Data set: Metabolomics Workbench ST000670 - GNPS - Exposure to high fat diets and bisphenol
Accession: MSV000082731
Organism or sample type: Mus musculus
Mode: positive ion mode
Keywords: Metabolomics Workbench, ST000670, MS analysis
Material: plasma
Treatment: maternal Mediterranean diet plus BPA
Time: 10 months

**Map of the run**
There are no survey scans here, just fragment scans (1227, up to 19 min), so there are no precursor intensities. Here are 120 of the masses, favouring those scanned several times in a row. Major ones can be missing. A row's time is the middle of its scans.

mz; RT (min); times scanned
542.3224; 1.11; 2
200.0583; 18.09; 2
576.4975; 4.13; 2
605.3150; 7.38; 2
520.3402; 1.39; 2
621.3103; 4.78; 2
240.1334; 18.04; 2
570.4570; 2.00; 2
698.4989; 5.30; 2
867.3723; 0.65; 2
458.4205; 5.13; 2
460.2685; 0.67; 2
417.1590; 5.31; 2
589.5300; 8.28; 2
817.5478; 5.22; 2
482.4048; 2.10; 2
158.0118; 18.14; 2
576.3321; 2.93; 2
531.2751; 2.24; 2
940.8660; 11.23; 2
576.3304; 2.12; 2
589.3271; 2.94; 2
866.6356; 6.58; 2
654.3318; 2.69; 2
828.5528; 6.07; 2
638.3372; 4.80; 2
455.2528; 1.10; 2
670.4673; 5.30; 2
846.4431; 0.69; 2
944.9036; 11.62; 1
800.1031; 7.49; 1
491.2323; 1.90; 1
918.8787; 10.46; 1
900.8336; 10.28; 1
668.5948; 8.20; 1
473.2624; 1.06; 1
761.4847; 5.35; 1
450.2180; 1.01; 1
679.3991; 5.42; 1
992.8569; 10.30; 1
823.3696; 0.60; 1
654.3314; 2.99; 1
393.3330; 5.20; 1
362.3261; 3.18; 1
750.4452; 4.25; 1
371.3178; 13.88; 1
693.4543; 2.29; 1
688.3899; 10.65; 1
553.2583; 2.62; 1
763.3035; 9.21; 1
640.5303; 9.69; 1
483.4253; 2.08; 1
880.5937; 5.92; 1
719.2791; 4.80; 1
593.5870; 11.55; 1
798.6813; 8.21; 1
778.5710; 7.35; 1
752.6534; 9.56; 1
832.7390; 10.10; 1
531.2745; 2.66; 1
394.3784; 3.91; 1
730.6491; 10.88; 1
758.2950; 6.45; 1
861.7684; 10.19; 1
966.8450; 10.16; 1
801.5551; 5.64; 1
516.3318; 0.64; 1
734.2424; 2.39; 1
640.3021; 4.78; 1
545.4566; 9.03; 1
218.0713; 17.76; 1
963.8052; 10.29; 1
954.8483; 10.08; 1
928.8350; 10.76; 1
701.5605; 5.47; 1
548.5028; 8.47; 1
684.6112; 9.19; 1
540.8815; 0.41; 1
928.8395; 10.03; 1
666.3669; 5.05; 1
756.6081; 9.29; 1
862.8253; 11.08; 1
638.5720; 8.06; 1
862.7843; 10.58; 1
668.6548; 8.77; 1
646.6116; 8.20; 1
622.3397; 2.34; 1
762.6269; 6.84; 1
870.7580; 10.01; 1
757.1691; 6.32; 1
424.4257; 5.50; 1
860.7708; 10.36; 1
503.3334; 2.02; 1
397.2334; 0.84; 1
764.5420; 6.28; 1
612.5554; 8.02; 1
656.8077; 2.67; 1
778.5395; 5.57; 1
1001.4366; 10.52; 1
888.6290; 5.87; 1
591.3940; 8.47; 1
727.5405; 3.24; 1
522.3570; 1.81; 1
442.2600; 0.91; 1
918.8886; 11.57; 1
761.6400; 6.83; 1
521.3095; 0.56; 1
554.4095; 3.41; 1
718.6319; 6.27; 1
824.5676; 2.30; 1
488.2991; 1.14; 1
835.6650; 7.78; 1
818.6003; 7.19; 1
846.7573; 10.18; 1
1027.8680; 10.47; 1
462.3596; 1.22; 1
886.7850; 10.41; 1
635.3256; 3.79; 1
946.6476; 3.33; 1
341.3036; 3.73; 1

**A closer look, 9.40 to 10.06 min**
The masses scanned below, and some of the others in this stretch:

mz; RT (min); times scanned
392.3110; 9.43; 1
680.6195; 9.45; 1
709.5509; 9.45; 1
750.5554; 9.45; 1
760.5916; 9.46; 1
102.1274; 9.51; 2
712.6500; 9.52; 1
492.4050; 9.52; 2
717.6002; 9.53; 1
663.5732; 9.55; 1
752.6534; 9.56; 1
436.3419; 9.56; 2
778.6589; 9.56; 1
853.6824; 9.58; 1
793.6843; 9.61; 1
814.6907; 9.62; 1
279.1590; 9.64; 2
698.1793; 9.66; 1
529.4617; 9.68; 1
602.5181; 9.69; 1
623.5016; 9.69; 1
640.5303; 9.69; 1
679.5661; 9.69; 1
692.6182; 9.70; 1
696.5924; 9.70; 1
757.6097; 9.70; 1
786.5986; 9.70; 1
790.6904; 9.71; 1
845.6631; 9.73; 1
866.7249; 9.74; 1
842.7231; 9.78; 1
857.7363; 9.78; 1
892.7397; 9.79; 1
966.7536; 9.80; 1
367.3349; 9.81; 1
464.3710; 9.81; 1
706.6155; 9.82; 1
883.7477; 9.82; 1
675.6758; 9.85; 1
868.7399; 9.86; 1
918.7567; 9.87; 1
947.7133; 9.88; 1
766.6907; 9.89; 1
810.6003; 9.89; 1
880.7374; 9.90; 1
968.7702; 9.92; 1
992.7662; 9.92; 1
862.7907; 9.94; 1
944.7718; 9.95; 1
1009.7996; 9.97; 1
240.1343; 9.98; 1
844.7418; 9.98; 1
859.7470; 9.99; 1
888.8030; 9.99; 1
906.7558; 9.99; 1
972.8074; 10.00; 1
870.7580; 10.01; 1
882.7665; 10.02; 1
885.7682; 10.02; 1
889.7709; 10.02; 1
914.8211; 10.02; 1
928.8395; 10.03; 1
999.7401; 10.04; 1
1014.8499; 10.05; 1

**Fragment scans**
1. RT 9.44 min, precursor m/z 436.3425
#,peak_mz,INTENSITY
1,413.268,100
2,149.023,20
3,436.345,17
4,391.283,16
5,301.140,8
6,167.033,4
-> The ion is C26H46NO4+. A better scan would help confirm this. Much of the strong signal is not assigned to this ion.

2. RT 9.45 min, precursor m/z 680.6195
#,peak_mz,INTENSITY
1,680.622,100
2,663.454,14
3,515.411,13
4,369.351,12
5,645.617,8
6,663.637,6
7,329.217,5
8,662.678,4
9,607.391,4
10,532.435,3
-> Tentative composition C42H82NO5+.

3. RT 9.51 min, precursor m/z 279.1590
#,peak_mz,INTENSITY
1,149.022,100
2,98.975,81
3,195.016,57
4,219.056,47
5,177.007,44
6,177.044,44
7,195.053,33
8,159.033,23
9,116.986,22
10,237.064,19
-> C16H23O4+; most likely C16H22O4 as [M+H]+. No structure assigned. Much of the strong signal is not assigned to this ion.

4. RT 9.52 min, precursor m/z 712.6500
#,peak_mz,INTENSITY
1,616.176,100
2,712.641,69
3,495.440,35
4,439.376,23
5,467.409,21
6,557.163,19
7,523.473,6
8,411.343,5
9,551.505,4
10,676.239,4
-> The ion is C43H86NO6+. A better scan would help confirm this.

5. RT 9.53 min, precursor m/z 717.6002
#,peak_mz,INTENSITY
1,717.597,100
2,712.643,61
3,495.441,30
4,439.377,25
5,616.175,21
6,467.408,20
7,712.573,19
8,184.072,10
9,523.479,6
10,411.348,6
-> The ion is C43H82NaO6+. This ion alone may not settle the call.

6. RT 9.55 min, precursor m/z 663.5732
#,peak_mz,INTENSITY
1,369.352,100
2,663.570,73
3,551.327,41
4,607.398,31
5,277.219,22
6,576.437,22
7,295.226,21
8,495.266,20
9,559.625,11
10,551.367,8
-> C45H75O3+; most likely C45H74O3 as [M+H]+. No structure assigned.

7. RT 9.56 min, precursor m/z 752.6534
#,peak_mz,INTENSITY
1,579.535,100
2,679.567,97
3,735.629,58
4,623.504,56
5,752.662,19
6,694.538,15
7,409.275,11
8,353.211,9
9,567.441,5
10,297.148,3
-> Losses from the precursor: NH3 to 735.629. Candidate ion formulas, none certain: C49H86NO4+ 0.78. Top candidate: [M+NH4]+ of C49H82O4. Under C49H86NO4+: assigned ions: 735.629 C49H83O4+, 679.567 C45H75O4+, 623.504 C41H67O4+, 579.535 C37H71O4+, 567.441 C37H59O4+, 409.275 C27H37O3+, 353.211 C23H29O3+. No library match.

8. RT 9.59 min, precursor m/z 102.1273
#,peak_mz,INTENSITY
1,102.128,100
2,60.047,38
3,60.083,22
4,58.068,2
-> Tentative composition C6H16N+.

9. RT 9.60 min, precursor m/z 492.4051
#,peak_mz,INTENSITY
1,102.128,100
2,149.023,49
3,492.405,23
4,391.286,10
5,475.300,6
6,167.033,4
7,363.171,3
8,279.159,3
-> Tentative composition C30H54NO4+. A better scan would help confirm this.
Peak assignments: 492.405 = C30H54NO4+ (precursor); 391.286 = C24H39O4+ (C6H15N lost); 149.023 = C8H5O3+; 102.128 = C6H16N+

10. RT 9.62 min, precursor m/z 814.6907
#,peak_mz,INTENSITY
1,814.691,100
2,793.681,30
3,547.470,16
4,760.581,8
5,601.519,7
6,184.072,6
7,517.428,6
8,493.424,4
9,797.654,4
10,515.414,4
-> [M+NH4]+ of TG 48:5, C51H88O6 (rule-based lipid annotation).
Peak assignments: 814.691 = C51H92NO6+ (precursor); 601.519 = C39H69O4+; 547.470 = C35H63O4+; 517.428 = C33H57O4+; 493.424 = C31H57O4+

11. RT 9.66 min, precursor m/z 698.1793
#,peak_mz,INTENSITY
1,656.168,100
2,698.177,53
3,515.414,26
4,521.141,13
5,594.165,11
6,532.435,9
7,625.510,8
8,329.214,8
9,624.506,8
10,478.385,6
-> Losses from the precursor: C2H2O to 656.168. Candidate ion formulas, none certain: C26H36NO21+ 0.09. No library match.

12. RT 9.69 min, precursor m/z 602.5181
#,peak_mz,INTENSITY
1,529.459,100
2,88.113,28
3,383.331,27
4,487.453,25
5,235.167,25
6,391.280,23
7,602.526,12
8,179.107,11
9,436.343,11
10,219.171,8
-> Fragments with one fitting formula: 88.113 C5H14N+. Candidate ion formulas, none certain: C38H68NO4+ 0.24. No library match.

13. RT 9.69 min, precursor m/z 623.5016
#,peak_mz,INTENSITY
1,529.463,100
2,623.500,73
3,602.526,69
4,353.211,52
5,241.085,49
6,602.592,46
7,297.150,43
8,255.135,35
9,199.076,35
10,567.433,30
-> The ion is C41H67O4+. This ion alone may not settle the call.
Peak assignments: 623.500 = C41H67O4+ (precursor); 529.463 = C35H61O3+ (C6H6O lost); 353.211 = C23H29O3+; 297.150 = C19H21O3+; 241.085 = C15H13O3+; 199.076 = C13H11O2+

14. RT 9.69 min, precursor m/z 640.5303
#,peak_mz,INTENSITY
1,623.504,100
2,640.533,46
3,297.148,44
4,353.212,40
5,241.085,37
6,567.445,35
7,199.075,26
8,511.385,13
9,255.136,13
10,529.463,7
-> C41H70NO4+; most likely C41H66O4 as [M+NH4]+. No structure assigned.
Peak assignments: 640.533 = C41H70NO4+ (precursor); 623.504 = C41H67O4+ (NH3 lost); 529.463 = C35H61O3+ (C6H9NO lost); 297.148 = C19H21O3+; 255.136 = C17H19O2+; 241.085 = C15H13O3+; 199.075 = C13H11O2+

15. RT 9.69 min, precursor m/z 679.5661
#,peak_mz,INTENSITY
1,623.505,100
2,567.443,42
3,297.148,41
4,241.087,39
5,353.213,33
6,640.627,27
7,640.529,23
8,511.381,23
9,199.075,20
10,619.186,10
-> Tentative composition C45H75O4+. This ion alone may not settle the call.
Peak assignments: 623.505 = C41H67O4+ (C4H8 lost); 567.443 = C37H59O4+ (C8H16 lost); 511.381 = C33H51O4+ (C12H24 lost); 353.213 = C23H29O3+; 297.148 = C19H21O3+; 241.087 = C15H13O3+; 199.075 = C13H11O2+

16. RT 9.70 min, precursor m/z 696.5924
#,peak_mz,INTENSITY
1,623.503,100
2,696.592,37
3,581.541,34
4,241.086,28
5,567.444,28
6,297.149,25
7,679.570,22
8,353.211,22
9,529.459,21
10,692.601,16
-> Tentative composition C45H78NO4+.
Peak assignments: 696.592 = C45H78NO4+ (precursor); 679.570 = C45H75O4+ (NH3 lost); 623.503 = C41H67O4+ (C4H11N lost); 567.444 = C37H59O4+ (C8H19N lost); 529.459 = C35H61O3+ (C10H17NO lost); 353.211 = C23H29O3+; 297.149 = C19H21O3+; 241.086 = C15H13O3+

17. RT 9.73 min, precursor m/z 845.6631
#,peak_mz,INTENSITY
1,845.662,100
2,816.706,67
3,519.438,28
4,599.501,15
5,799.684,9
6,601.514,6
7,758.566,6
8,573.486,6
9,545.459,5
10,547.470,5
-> Tentative composition C53H90NaO6+.

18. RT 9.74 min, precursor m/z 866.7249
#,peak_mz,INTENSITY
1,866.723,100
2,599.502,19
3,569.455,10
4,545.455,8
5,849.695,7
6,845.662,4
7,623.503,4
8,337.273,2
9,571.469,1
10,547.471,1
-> Lipid: TG 52:7 (C55H92O6, [M+NH4]+).
Peak assignments: 866.723 = C55H96NO6+ (precursor); 849.695 = C55H93O6+ (NH3 lost); 623.503 = C41H67O4+; 599.502 = C39H67O4+; 571.469 = C37H63O4+; 569.455 = C37H61O4+; 547.471 = C35H63O4+; 545.455 = C35H61O4+; 337.273 = C21H37O3+

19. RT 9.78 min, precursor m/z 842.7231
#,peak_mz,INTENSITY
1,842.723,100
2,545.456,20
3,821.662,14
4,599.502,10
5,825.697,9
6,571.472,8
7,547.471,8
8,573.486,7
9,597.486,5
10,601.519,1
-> triacylglycerol; TG 50:5; C53H92O6; [M+NH4]+.
Peak assignments: 842.723 = C53H96NO6+ (precursor); 825.697 = C53H93O6+ (NH3 lost); 601.519 = C39H69O4+; 599.502 = C39H67O4+; 597.486 = C39H65O4+; 573.486 = C37H65O4+; 571.472 = C37H63O4+; 547.471 = C35H63O4+; 545.456 = C35H61O4+

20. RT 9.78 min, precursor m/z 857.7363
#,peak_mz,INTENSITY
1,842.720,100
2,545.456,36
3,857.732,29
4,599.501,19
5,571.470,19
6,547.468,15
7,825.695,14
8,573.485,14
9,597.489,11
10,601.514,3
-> The ion is C53H97N2O6+. This ion alone may not settle the call.

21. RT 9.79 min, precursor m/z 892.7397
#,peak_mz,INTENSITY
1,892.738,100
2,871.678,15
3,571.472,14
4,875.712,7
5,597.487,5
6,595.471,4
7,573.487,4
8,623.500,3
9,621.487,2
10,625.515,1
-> [M+NH4]+ of TG 54:8, C57H94O6 (rule-based lipid annotation).
Peak assignments: 892.738 = C57H98NO6+ (precursor); 875.712 = C57H95O6+ (NH3 lost); 625.515 = C41H69O4+; 623.500 = C41H67O4+; 621.487 = C41H65O4+; 597.487 = C39H65O4+; 595.471 = C39H63O4+; 573.487 = C37H65O4+; 571.472 = C37H63O4+

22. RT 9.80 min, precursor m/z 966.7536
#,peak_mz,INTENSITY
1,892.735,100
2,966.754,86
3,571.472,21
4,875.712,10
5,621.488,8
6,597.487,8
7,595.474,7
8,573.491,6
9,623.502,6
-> Tentative composition C63H100NO6+.

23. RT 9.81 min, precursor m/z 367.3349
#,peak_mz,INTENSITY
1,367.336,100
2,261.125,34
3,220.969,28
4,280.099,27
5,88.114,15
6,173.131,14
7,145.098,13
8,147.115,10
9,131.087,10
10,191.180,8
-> Tentative composition C27H43+. A better scan would help confirm this.

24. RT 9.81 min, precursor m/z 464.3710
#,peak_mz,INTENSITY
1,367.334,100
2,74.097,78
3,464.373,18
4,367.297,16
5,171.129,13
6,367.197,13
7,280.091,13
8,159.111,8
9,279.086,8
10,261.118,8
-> Fragments with one fitting formula: 74.097 C4H12N+. Candidate ion formulas, none certain: C28H50NO4+ 0.38. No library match.

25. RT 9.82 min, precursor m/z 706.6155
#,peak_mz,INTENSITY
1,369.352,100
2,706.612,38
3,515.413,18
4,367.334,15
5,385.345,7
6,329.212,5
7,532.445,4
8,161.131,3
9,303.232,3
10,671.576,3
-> Lipid CE 20:4;O (C47H76O3, [M+NH4]+); chains and positions are not fixed.
Peak assignments: 706.612 = C47H80NO3+ (precursor); 385.345 = C27H45O+; 369.352 = C27H45+; 367.334 = C27H43+; 329.212 = C21H29O3+

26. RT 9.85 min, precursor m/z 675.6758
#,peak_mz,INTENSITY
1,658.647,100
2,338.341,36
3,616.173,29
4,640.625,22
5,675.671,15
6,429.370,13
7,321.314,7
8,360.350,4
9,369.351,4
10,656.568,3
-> Formula only (level 4): ion C44H87N2O2+; adduct uncertain.
Peak assignments: 675.671 = C44H87N2O2+ (precursor); 658.647 = C44H84NO2+ (NH3 lost); 369.351 = C27H45+; 338.341 = C22H44NO+; 321.314 = C22H41O+

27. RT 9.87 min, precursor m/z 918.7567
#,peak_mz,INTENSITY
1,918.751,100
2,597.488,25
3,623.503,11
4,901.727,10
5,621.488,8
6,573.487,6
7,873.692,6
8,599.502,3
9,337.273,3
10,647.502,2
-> Lipid: TG 56:9 (C59H96O6, [M+NH4]+). Only the total of carbons and double bonds is known.
Peak assignments: 918.751 = C59H100NO6+ (precursor); 901.727 = C59H97O6+ (NH3 lost); 873.692 = C57H93O6+ (C2H7N lost); 647.502 = C43H67O4+; 623.503 = C41H67O4+; 621.488 = C41H65O4+; 599.502 = C39H67O4+; 597.488 = C39H65O4+; 573.487 = C37H65O4+; 337.273 = C21H37O3+

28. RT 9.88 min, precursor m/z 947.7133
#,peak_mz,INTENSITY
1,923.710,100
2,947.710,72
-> Tentative composition C61H96NaO6+. A better scan would help confirm this.

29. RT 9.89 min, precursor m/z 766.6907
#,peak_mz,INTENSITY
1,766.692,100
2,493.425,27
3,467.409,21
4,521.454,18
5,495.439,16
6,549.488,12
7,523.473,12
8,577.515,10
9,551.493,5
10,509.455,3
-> Lipid: TG 44:1 (C47H88O6, [M+NH4]+).
Peak assignments: 766.692 = C47H92NO6+ (precursor); 577.515 = C37H69O4+ (C10H23NO2 lost); 549.488 = C35H65O4+; 523.473 = C33H63O4+; 521.454 = C33H61O4+; 509.455 = C32H61O4+; 495.439 = C31H59O4+; 493.425 = C31H57O4+; 467.409 = C29H55O4+

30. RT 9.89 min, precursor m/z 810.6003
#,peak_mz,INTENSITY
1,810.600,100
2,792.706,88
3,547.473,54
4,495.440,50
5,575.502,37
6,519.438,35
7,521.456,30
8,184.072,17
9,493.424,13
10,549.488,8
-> Tentative composition C46H85NO8P+. A better scan would help confirm this.
Peak assignments: 810.600 = C46H85NO8P+ (precursor); 575.502 = C37H67O4+; 549.488 = C35H65O4+; 547.473 = C35H63O4+; 521.456 = C33H61O4+; 519.438 = C33H59O4+; 495.440 = C31H59O4+; 493.424 = C31H57O4+; 184.072 = C5H15NO4P+

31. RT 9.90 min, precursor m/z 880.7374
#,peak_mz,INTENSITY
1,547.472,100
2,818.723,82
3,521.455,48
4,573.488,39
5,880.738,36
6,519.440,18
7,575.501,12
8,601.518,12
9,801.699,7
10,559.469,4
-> C56H98NO6+; most likely C56H94O6 as [M+NH4]+. No structure assigned. Likely class: Glycerolipids.
Peak assignments: 880.738 = C56H98NO6+ (precursor); 801.699 = C51H93O6+ (C5H5N lost); 601.518 = C39H69O4+; 575.501 = C37H67O4+; 573.488 = C37H65O4+; 559.469 = C36H63O4+; 547.472 = C35H63O4+; 521.455 = C33H61O4+; 519.440 = C33H59O4+

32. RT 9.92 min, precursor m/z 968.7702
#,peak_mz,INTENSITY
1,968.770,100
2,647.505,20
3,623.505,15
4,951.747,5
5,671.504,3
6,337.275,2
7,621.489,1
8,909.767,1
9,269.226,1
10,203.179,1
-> Lipid: TG 60:12 (C63H98O6, [M+NH4]+). Sum composition; the individual chains are not resolved.
Peak assignments: 968.770 = C63H102NO6+ (precursor); 951.747 = C63H99O6+ (NH3 lost); 909.767 = C62H101O4+ (CHNO2 lost); 671.504 = C45H67O4+; 647.505 = C43H67O4+; 623.505 = C41H67O4+; 621.489 = C41H65O4+; 337.275 = C21H37O3+; 269.226 = C20H29+; 203.179 = C15H23+

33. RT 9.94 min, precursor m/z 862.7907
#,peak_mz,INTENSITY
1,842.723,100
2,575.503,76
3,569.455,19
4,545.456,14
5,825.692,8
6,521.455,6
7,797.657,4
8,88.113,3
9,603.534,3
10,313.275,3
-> Level 3: TG 51:2 | C54H100O6 | [M+NH4]+.
Peak assignments: 575.503 = C37H67O4+; 521.455 = C33H61O4+

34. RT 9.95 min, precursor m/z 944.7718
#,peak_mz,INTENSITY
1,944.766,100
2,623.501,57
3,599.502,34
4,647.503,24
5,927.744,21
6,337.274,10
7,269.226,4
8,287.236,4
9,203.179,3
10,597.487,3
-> Level 3: TG 58:10 | C61H98O6 | [M+NH4]+.
Peak assignments: 944.766 = C61H102NO6+ (precursor); 927.744 = C61H99O6+ (NH3 lost); 647.503 = C43H67O4+; 623.501 = C41H67O4+; 599.502 = C39H67O4+; 597.487 = C39H65O4+; 337.274 = C21H37O3+; 287.236 = C20H31O+; 269.226 = C20H29+; 203.179 = C15H23+

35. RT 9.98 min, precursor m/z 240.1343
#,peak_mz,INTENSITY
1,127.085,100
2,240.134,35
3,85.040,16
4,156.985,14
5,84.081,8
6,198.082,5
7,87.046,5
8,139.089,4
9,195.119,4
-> Fragments with one fitting formula: 85.040 C3H5N2O+, 84.081 C5H10N+. Formula: undetermined. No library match.

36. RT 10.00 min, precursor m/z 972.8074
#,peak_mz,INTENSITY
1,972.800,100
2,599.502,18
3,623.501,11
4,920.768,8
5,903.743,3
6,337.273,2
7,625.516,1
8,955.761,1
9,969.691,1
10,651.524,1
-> The ion is C63H106NO6+. Likely class: Glycerolipids.
Peak assignments: 972.800 = C63H106NO6+ (precursor); 920.768 = C59H102NO6+ (C4H4 lost); 903.743 = C59H99O6+ (C4H7N lost); 625.516 = C41H69O4+; 623.501 = C41H67O4+; 599.502 = C39H67O4+; 337.273 = C21H37O3+

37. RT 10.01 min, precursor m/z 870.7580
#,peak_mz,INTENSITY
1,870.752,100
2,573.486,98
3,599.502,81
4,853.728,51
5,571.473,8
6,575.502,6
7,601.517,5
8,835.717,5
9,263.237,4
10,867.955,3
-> [M+NH4]+ of TG 52:5, C55H96O6 (rule-based lipid annotation).
Peak assignments: 870.752 = C55H100NO6+ (precursor); 853.728 = C55H97O6+ (NH3 lost); 835.717 = C55H95O5+ (H2O + NH3 lost); 601.517 = C39H69O4+; 599.502 = C39H67O4+; 575.502 = C37H67O4+; 573.486 = C37H65O4+; 571.473 = C37H63O4+; 263.237 = C18H31O+

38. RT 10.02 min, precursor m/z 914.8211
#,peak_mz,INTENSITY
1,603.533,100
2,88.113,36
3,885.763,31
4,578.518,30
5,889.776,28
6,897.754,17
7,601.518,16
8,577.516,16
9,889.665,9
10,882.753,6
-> The ion is C58H108NO6+.
Peak assignments: 603.533 = C39H71O4+; 601.518 = C39H69O4+; 577.516 = C37H69O4+

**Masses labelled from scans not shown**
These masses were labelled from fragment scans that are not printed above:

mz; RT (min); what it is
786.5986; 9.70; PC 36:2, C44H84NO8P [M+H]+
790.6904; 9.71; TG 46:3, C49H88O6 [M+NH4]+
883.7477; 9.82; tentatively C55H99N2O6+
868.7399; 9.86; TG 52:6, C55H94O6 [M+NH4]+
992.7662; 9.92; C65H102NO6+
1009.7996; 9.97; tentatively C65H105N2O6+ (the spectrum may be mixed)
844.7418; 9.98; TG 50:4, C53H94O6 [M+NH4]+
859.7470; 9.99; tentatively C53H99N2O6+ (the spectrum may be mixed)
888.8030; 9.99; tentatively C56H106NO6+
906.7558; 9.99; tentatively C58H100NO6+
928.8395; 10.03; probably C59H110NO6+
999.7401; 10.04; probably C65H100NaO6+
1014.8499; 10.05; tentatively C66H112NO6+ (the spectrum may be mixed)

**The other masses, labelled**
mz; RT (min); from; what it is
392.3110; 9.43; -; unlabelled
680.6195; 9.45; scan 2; tentatively C42H82NO5+
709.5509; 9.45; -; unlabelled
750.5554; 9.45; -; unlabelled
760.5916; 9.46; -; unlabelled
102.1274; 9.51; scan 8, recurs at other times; tentatively C6H16N+ (perhaps background, or a peak's tail)
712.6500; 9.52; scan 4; probably C43H86NO6+
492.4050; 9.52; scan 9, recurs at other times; tentatively C30H54NO4+ (perhaps background, or a peak's tail)
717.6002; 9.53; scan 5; probably C43H82NaO6+
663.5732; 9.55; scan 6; probably C45H74O3 [M+H]+
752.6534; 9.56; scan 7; unlabelled
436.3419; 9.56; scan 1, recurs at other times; probably C26H46NO4+ (the spectrum may be mixed) (perhaps background, or a peak's tail)
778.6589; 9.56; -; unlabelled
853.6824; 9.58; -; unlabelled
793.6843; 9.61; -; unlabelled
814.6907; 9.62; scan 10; TG 48:5, C51H88O6 [M+NH4]+
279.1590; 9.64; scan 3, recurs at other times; probably C16H22O4 [M+H]+ (the spectrum may be mixed) (perhaps background, or a peak's tail)
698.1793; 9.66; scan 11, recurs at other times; unlabelled (perhaps background, or a peak's tail)
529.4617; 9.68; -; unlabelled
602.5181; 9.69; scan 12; unlabelled
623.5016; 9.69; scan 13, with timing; probably [M+H]+ of the molecule that gives 640.5303 (C41H66O4)
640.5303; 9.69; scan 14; probably C41H66O4 [M+NH4]+
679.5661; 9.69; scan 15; tentatively C45H75O4+
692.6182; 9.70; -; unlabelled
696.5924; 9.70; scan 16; tentatively C45H78NO4+
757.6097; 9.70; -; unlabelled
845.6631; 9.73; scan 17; tentatively C53H90NaO6+
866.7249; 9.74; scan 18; TG 52:7, C55H92O6 [M+NH4]+
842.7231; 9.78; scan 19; TG 50:5, C53H92O6 [M+NH4]+
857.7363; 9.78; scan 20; probably C53H97N2O6+
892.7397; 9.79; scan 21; TG 54:8, C57H94O6 [M+NH4]+
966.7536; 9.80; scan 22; tentatively C63H100NO6+
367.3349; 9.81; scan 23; tentatively C27H43+
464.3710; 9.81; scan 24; unlabelled
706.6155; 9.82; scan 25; CE 20:4;O, C47H76O3 [M+NH4]+
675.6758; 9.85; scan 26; C44H87N2O2+
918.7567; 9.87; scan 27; TG 56:9, C59H96O6 [M+NH4]+
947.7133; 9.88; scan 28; tentatively C61H96NaO6+
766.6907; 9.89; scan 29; TG 44:1, C47H88O6 [M+NH4]+
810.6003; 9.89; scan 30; tentatively C46H85NO8P+
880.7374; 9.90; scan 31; probably C56H94O6 [M+NH4]+
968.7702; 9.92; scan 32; TG 60:12, C63H98O6 [M+NH4]+
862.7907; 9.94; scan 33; TG 51:2, C54H100O6 [M+NH4]+
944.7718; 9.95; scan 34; TG 58:10, C61H98O6 [M+NH4]+
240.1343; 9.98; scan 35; unlabelled
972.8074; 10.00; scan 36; C63H106NO6+
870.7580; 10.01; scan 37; TG 52:5, C55H96O6 [M+NH4]+
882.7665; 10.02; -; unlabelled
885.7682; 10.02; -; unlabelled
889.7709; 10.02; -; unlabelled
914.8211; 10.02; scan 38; C58H108NO6+

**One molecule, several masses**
- At 9.69 min, 2 masses probably come from one molecule, C41H66O4: 640.5303 [M+NH4]+ and 623.5016 [M+H]+.